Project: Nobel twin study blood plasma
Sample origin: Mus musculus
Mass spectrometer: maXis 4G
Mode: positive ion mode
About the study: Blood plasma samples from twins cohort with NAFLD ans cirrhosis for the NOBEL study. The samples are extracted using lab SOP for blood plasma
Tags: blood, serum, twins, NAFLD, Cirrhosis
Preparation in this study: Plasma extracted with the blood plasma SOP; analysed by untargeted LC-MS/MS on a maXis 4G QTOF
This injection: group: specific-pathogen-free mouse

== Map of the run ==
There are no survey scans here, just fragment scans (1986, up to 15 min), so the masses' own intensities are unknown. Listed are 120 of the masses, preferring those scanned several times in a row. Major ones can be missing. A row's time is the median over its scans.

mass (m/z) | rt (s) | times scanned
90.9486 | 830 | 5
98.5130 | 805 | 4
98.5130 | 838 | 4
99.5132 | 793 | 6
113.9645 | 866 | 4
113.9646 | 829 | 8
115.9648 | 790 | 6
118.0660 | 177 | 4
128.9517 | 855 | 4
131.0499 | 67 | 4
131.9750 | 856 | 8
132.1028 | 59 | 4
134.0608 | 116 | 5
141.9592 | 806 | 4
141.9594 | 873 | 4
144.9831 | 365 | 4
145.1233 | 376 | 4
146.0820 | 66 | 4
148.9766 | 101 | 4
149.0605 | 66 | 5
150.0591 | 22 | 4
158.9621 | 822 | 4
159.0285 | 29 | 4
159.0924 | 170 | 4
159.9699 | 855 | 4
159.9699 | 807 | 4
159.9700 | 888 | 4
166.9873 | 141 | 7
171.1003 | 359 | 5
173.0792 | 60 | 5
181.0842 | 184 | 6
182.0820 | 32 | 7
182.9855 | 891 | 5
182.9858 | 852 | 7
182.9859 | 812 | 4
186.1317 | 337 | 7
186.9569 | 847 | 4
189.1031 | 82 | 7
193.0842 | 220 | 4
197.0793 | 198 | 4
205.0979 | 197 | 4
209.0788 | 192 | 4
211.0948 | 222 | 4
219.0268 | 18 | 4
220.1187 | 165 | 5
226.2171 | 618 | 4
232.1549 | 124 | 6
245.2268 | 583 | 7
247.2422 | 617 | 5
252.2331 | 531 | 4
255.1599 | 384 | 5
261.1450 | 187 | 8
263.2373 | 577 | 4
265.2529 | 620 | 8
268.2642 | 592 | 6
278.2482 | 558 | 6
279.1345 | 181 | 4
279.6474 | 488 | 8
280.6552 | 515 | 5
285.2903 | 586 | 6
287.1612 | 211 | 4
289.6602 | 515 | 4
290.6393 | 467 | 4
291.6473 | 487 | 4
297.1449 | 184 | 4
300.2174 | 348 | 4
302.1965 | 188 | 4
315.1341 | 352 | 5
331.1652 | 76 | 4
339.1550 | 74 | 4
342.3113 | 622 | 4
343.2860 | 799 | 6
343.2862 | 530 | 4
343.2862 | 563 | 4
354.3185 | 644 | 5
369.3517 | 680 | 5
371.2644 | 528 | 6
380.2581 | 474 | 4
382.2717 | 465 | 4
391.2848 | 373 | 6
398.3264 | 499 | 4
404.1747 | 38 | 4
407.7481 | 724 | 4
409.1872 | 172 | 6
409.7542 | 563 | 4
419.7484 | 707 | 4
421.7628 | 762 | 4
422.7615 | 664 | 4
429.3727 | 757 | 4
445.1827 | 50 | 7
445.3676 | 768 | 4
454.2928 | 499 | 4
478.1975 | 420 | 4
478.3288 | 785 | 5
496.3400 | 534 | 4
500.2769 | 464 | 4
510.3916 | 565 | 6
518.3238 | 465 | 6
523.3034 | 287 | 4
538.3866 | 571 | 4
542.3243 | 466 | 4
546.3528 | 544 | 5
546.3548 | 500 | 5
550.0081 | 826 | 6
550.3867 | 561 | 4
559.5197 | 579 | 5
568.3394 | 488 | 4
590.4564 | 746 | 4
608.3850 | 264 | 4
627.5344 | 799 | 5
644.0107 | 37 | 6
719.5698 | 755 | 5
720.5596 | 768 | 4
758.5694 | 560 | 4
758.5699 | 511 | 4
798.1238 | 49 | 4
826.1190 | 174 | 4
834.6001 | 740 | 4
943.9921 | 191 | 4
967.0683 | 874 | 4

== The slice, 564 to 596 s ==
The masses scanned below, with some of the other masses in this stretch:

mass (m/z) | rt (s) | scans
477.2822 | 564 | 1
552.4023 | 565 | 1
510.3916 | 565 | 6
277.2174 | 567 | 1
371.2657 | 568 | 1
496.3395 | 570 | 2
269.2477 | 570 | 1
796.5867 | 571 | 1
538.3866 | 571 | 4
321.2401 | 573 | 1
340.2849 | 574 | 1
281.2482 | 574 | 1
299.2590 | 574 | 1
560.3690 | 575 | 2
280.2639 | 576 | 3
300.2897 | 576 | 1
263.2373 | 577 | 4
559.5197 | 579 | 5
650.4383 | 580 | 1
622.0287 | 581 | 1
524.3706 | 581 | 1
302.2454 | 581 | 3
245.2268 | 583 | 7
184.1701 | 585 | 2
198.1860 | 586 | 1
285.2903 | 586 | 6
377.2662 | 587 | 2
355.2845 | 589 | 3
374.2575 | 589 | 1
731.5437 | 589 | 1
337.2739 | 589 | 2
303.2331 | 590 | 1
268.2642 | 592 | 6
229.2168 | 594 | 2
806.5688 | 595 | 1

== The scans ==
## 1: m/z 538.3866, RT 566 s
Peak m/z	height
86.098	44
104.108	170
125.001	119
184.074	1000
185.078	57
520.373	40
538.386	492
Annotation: [M+H]+ of LPC 19:0, C27H56NO7P (rule-based lipid annotation).
Fragment ions:
  86.098 C5H12N+
  104.108 C5H14NO+
  125.001 C2H6O4P+
  184.074 C5H15NO4P+
  538.386 precursor

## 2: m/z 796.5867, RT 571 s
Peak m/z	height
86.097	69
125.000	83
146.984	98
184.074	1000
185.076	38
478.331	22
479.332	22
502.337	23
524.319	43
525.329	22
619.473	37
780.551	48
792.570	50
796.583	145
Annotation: Tentative composition C45H83NO8P+.
Fragment ions:
  86.097 C5H12N+
  125.000 C2H6O4P+
  146.984 C4H4O4P+
  184.074 C5H15NO4P+
  796.583 precursor

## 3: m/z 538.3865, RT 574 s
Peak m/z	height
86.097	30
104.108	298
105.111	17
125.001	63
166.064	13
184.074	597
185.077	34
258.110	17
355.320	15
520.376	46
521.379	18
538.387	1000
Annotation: [M+H]+ of LPC 19:0, C27H56NO7P (rule-based lipid annotation).
Fragment ions:
  86.097 C5H12N+
  104.108 C5H14NO+
  125.001 C2H6O4P+
  184.074 C5H15NO4P+
  520.376 C27H55NO6P+ (loss of H2O)
  538.387 precursor

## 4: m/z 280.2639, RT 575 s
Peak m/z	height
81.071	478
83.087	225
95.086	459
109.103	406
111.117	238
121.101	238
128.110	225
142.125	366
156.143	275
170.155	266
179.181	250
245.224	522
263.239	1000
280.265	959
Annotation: Tentatively the lipid FA 18:2 amide (C18H33NO, [M+H]+).

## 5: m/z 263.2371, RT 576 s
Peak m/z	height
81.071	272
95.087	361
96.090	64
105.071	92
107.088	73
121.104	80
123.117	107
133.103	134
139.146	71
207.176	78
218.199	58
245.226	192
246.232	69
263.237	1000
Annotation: Comes out with scan 4, and together they fit one molecule, C18H33NO, as [M+H]+ there and [M+H-NH3]+ here. The ion is then C18H31O+.

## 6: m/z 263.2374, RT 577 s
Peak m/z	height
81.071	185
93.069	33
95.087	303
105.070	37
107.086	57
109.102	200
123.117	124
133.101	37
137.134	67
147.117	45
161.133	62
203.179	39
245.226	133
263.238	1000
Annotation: Elutes with scan 4, and together they fit one molecule, C18H33NO, as [M+H]+ there and [M+H-NH3]+ here. That would make the ion C18H31O+.
Fragment ions:
  95.087 C7H11+ (loss of C11H20O)
  105.070 C8H9+ (loss of C10H22O)
  107.086 C8H11+ (loss of C10H20O)
  109.102 C8H13+ (loss of C10H18O)
  123.117 C9H15+ (loss of C9H16O)
  133.101 C10H13+ (loss of C8H18O)
  137.134 C10H17+ (loss of C8H14O)
  161.133 C12H17+ (loss of C6H14O)
  263.238 precursor

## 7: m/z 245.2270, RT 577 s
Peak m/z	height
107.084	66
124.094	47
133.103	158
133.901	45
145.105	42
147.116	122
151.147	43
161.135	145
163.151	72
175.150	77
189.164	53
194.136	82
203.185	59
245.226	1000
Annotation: Tentative composition C18H29+. Possibly formed in the source.

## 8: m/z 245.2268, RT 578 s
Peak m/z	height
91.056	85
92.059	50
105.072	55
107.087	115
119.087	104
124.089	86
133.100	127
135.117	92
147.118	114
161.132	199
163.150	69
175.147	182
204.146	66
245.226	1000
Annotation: Low-mass fragments fit 163.150 C12H19+, 147.118 C11H15+, 135.117 C10H15+, 119.087 C9H11+, 107.087 C8H11+. No formula scored well. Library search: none.

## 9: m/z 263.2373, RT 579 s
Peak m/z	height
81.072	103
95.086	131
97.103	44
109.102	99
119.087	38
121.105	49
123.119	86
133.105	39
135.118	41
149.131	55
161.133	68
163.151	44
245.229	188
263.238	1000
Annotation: Elutes with scan 4, and together they fit one molecule, C18H33NO, as [M+H]+ there and [M+H-NH3]+ here. So this ion is probably C18H31O+.
Fragment ions:
  95.086 C7H11+ (loss of C11H20O)
  109.102 C8H13+ (loss of C10H18O)
  119.087 C9H11+ (loss of C9H20O)
  135.118 C10H15+ (loss of C8H16O)
  161.133 C12H17+ (loss of C6H14O)
  245.229 C18H29+ (loss of H2O)
  263.238 precursor

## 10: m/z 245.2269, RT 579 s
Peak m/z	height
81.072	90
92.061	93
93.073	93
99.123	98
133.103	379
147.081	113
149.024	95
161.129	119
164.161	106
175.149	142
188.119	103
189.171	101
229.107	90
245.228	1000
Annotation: Tentative composition C18H29+. Another ion of the same compound would help confirm this.

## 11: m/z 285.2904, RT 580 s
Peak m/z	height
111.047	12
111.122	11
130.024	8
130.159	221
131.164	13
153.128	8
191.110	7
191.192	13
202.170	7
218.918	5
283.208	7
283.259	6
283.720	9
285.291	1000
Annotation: Tentative composition C17H37N2O+. Confidence 0.76.
Fragment ions:
  130.159 C8H20N+ (loss of C9H17NO)
  285.291 precursor

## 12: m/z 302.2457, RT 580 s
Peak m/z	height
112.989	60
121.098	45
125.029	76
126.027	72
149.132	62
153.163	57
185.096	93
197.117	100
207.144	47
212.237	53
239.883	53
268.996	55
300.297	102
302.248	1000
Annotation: Tentative composition C18H33NNaO+. Another ion of the same compound would help confirm this.

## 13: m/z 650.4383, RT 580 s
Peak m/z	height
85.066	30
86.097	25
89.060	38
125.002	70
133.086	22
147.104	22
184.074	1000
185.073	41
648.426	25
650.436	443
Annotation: Tentatively the lipid PC 25:1;O (C33H64NO9P, [M+H]+). Confidence 0.52.
Fragment ions:
  184.074 C5H15NO4P+
  650.436 precursor

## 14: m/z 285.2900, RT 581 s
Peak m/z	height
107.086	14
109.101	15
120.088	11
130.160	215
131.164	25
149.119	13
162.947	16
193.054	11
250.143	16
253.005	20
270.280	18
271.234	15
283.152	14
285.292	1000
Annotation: C17H37N2O+; most likely C17H36N2O as [M+H]+. No structure assigned. Confidence 0.76.
Fragment ions:
  107.086 C8H11+
  109.101 C8H13+
  130.160 C8H20N+ (loss of C9H17NO)
  285.292 precursor

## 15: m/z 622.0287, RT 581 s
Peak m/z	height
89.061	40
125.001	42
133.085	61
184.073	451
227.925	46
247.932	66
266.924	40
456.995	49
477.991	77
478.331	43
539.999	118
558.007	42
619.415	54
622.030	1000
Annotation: Low-mass fragments fit 89.061 C4H9O2+. No formula scored well. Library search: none.

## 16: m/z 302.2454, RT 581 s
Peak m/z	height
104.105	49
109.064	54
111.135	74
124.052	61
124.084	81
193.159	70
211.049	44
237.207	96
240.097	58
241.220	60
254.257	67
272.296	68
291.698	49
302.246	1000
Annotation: Tentative composition C18H33NNaO+. Another ion of the same compound would help confirm this.

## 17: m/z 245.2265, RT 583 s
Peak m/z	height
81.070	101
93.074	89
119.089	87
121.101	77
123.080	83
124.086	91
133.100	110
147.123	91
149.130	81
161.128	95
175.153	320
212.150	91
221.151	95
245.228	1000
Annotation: Ion formula C18H29+; adduct and structure open. Another ion of the same compound would help confirm this.

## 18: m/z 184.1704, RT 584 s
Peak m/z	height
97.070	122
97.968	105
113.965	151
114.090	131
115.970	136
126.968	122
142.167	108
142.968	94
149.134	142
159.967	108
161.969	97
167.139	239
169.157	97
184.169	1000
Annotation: Tentative composition C11H22NO+. This scan alone may not settle the call.

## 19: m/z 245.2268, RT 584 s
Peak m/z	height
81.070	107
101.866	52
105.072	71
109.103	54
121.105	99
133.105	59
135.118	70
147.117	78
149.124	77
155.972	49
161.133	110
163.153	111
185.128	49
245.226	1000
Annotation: Low-mass fragments fit 161.133 C12H17+, 147.117 C11H15+, 135.118 C10H15+, 81.070 C6H9+. No formula scored well. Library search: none.

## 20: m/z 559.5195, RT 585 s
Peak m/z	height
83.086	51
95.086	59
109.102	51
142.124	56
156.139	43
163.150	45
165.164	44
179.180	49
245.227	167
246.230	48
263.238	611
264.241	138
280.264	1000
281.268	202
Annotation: Appears at about the same time as scan 4, and the two masses fit one molecule, C18H33NO, as [M+H]+ there and [2M+H]+ here. That would make the ion C36H67N2O2+.
Fragment ions:
  83.086 C6H11+
  95.086 C7H11+
  109.102 C8H13+
  142.124 C8H16NO+
  156.139 C9H18NO+
  163.150 C12H19+
  165.164 C12H21+
  179.180 C13H23+
  245.227 C18H29+
  263.238 C18H31O+
  280.264 C18H34NO+

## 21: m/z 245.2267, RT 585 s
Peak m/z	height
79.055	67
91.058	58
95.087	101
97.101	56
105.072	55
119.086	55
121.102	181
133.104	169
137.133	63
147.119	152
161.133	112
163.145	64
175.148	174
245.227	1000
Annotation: Ion formula C18H29+; adduct and structure open. Possibly formed in the source.

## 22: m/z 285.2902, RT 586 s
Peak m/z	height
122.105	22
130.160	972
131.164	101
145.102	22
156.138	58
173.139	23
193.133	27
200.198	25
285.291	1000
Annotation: C17H37N2O+; most likely C17H36N2O as [M+H]+. No structure assigned. This scan alone may not settle the call. Confidence 0.71.
Fragment ions:
  130.160 C8H20N+ (loss of C9H17NO)
  156.138 C9H18NO+ (loss of C8H19N)
  285.291 precursor

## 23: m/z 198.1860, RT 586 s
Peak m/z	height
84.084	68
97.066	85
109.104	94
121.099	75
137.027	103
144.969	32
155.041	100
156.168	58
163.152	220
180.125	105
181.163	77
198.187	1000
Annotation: Tentative composition C12H24NO+. Possibly formed in the source.

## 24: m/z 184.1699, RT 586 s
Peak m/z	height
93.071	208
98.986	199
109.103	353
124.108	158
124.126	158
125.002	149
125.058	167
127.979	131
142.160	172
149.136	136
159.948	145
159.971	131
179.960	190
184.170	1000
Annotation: Tentative composition C11H22NO+. Some main peaks are unassigned, so the spectrum may be mixed.

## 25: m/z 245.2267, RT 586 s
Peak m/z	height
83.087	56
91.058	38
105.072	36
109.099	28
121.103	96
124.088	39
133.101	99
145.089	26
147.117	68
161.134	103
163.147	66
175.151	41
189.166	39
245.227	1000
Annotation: Tentative composition C18H29+. Possibly formed in the source.

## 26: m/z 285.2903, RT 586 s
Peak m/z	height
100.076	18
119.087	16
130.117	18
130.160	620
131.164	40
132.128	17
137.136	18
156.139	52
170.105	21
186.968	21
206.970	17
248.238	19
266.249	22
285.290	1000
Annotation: C17H37N2O+; most likely C17H36N2O as [M+H]+. No structure assigned. This scan alone may not settle the call. Confidence 0.71.
Fragment ions:
  130.160 C8H20N+ (loss of C9H17NO)
  156.139 C9H18NO+ (loss of C8H19N)
  285.290 precursor

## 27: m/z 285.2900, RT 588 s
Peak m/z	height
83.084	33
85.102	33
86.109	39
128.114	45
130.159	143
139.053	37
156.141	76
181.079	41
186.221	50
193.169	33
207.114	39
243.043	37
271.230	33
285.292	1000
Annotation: Tentative composition C17H37N2O+.

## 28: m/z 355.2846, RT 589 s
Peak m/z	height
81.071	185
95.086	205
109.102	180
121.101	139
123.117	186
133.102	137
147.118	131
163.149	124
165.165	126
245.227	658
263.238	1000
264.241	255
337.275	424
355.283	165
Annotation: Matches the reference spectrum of MG 18:2: C21H38O4, ion [M+H]+. Belongs to monoacylglycerol.
Fragment ions:
  81.071 C6H9+
  95.086 C7H11+
  109.102 C8H13+
  121.101 C9H13+
  123.117 C9H15+
  133.102 C10H13+
  147.118 C11H15+
  163.149 C12H19+ (loss of C9H20O4)
  165.165 C12H21+ (loss of C9H18O4)
  245.227 C18H29+
  263.238 C18H31O+ (loss of C3H8O3)
  337.275 C21H37O3+ (loss of H2O)
  355.283 precursor

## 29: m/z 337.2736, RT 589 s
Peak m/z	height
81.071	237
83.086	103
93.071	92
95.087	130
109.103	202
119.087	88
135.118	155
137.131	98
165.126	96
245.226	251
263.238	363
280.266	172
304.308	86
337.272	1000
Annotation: Appears at about the same time as scan 28, and the two masses fit one molecule, C21H38O4, as [M+H]+ there and [M+H-H2O]+ here. Going by this scan only: Low-mass fragments fit 135.118 C10H15+, 119.087 C9H11+, 93.071 C7H9+, 83.086 C6H11+, 81.071 C6H9+. No formula scored well. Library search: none.

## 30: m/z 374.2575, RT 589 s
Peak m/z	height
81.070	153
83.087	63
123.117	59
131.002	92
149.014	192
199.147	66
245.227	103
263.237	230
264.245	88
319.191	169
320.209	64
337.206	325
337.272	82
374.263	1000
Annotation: Low-mass fragments fit 123.117 C9H15+, 83.087 C6H11+, 81.070 C6H9+. No formula scored well. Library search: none.

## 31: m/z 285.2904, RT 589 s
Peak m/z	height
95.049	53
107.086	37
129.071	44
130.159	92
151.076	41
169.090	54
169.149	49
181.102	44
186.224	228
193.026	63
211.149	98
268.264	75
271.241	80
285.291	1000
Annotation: Ion formula C17H37N2O+; adduct and structure open. This scan alone may not settle the call.

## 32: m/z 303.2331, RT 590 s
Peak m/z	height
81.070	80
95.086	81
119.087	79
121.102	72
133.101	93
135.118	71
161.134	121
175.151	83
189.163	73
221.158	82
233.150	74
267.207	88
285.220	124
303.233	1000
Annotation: Ion formula C20H31O2+; adduct and structure open.

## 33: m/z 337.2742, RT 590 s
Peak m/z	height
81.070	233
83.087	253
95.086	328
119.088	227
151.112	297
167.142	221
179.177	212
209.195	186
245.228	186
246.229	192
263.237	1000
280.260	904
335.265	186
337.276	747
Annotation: Comes out with scan 28, and the two masses fit one molecule, C21H38O4, as [M+H]+ there and [M+H-H2O]+ here. That would make the ion C21H37O3+.

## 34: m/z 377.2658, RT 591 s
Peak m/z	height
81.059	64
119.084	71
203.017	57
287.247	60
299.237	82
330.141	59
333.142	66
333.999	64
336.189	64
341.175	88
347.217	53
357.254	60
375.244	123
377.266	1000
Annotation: Elutes with scan 28, and together they fit one molecule, C21H38O4, as [M+H]+ there and [M+Na]+ here. The ion is then C21H38NaO4+.

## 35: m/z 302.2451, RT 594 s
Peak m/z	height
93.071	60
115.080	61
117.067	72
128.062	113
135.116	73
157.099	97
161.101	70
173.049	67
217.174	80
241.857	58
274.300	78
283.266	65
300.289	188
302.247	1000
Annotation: Ion formula C18H33NNaO+; adduct and structure open. Another ion of the same compound would help confirm this.

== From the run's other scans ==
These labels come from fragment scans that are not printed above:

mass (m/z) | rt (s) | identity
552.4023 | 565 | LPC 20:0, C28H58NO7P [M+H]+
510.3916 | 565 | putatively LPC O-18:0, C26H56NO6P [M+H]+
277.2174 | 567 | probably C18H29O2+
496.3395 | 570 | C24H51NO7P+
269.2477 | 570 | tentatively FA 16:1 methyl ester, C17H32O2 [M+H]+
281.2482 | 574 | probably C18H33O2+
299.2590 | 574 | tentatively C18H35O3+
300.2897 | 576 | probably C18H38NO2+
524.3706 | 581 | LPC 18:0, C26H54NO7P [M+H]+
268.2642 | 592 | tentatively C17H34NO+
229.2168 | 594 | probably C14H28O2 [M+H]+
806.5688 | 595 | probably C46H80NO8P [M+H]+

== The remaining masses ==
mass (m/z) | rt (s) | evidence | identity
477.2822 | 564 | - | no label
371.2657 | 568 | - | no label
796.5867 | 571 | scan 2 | tentatively C45H83NO8P+
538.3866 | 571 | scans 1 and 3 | LPC 19:0, C27H56NO7P [M+H]+
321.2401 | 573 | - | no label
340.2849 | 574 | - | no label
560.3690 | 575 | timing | probably [M+Na]+ of the molecule that gives 538.3866 (LPC 19:0)
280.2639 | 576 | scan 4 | tentatively FA 18:2 amide, C18H33NO [M+H]+
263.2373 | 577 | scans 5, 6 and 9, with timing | probably [M+H-NH3]+ of the molecule that gives 280.2639 (tentatively FA 18:2 amide)
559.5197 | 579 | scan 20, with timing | probably [2M+H]+ of the molecule that gives 280.2639 (tentatively FA 18:2 amide)
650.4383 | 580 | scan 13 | tentatively PC 25:1;O, C33H64NO9P [M+H]+
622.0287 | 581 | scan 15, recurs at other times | no label (perhaps background, or a peak's tail)
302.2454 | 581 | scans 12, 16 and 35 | tentatively C18H33NNaO+
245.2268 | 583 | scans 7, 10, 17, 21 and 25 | tentatively C18H29+
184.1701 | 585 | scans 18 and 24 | tentatively C11H22NO+
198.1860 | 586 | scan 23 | tentatively C12H24NO+
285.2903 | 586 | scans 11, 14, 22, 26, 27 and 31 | probably C17H36N2O [M+H]+
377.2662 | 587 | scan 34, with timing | probably [M+Na]+ of the molecule that gives 355.2845 (putatively MG 18:2)
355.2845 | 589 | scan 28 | putatively MG 18:2, C21H38O4 [M+H]+
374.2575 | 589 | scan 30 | no label
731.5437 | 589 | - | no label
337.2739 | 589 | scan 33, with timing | probably [M+H-H2O]+ of the molecule that gives 355.2845 (putatively MG 18:2)
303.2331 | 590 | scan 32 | probably C20H31O2+

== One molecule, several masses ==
- At 571 s, 2 masses probably come from one molecule, LPC 19:0 (C27H56NO7P): 538.3866 [M+H]+ and 560.3690 [M+Na]+.
- At 576 s, 3 masses probably come from one molecule, tentatively FA 18:2 amide (C18H33NO): 280.2639 [M+H]+, 559.5197 [2M+H]+ and 263.2373 [M+H-NH3]+.
- At 589 s, 3 masses probably come from one molecule, putatively MG 18:2 (C21H38O4): 355.2845 [M+H]+, 377.2662 [M+Na]+ and 337.2739 [M+H-H2O]+.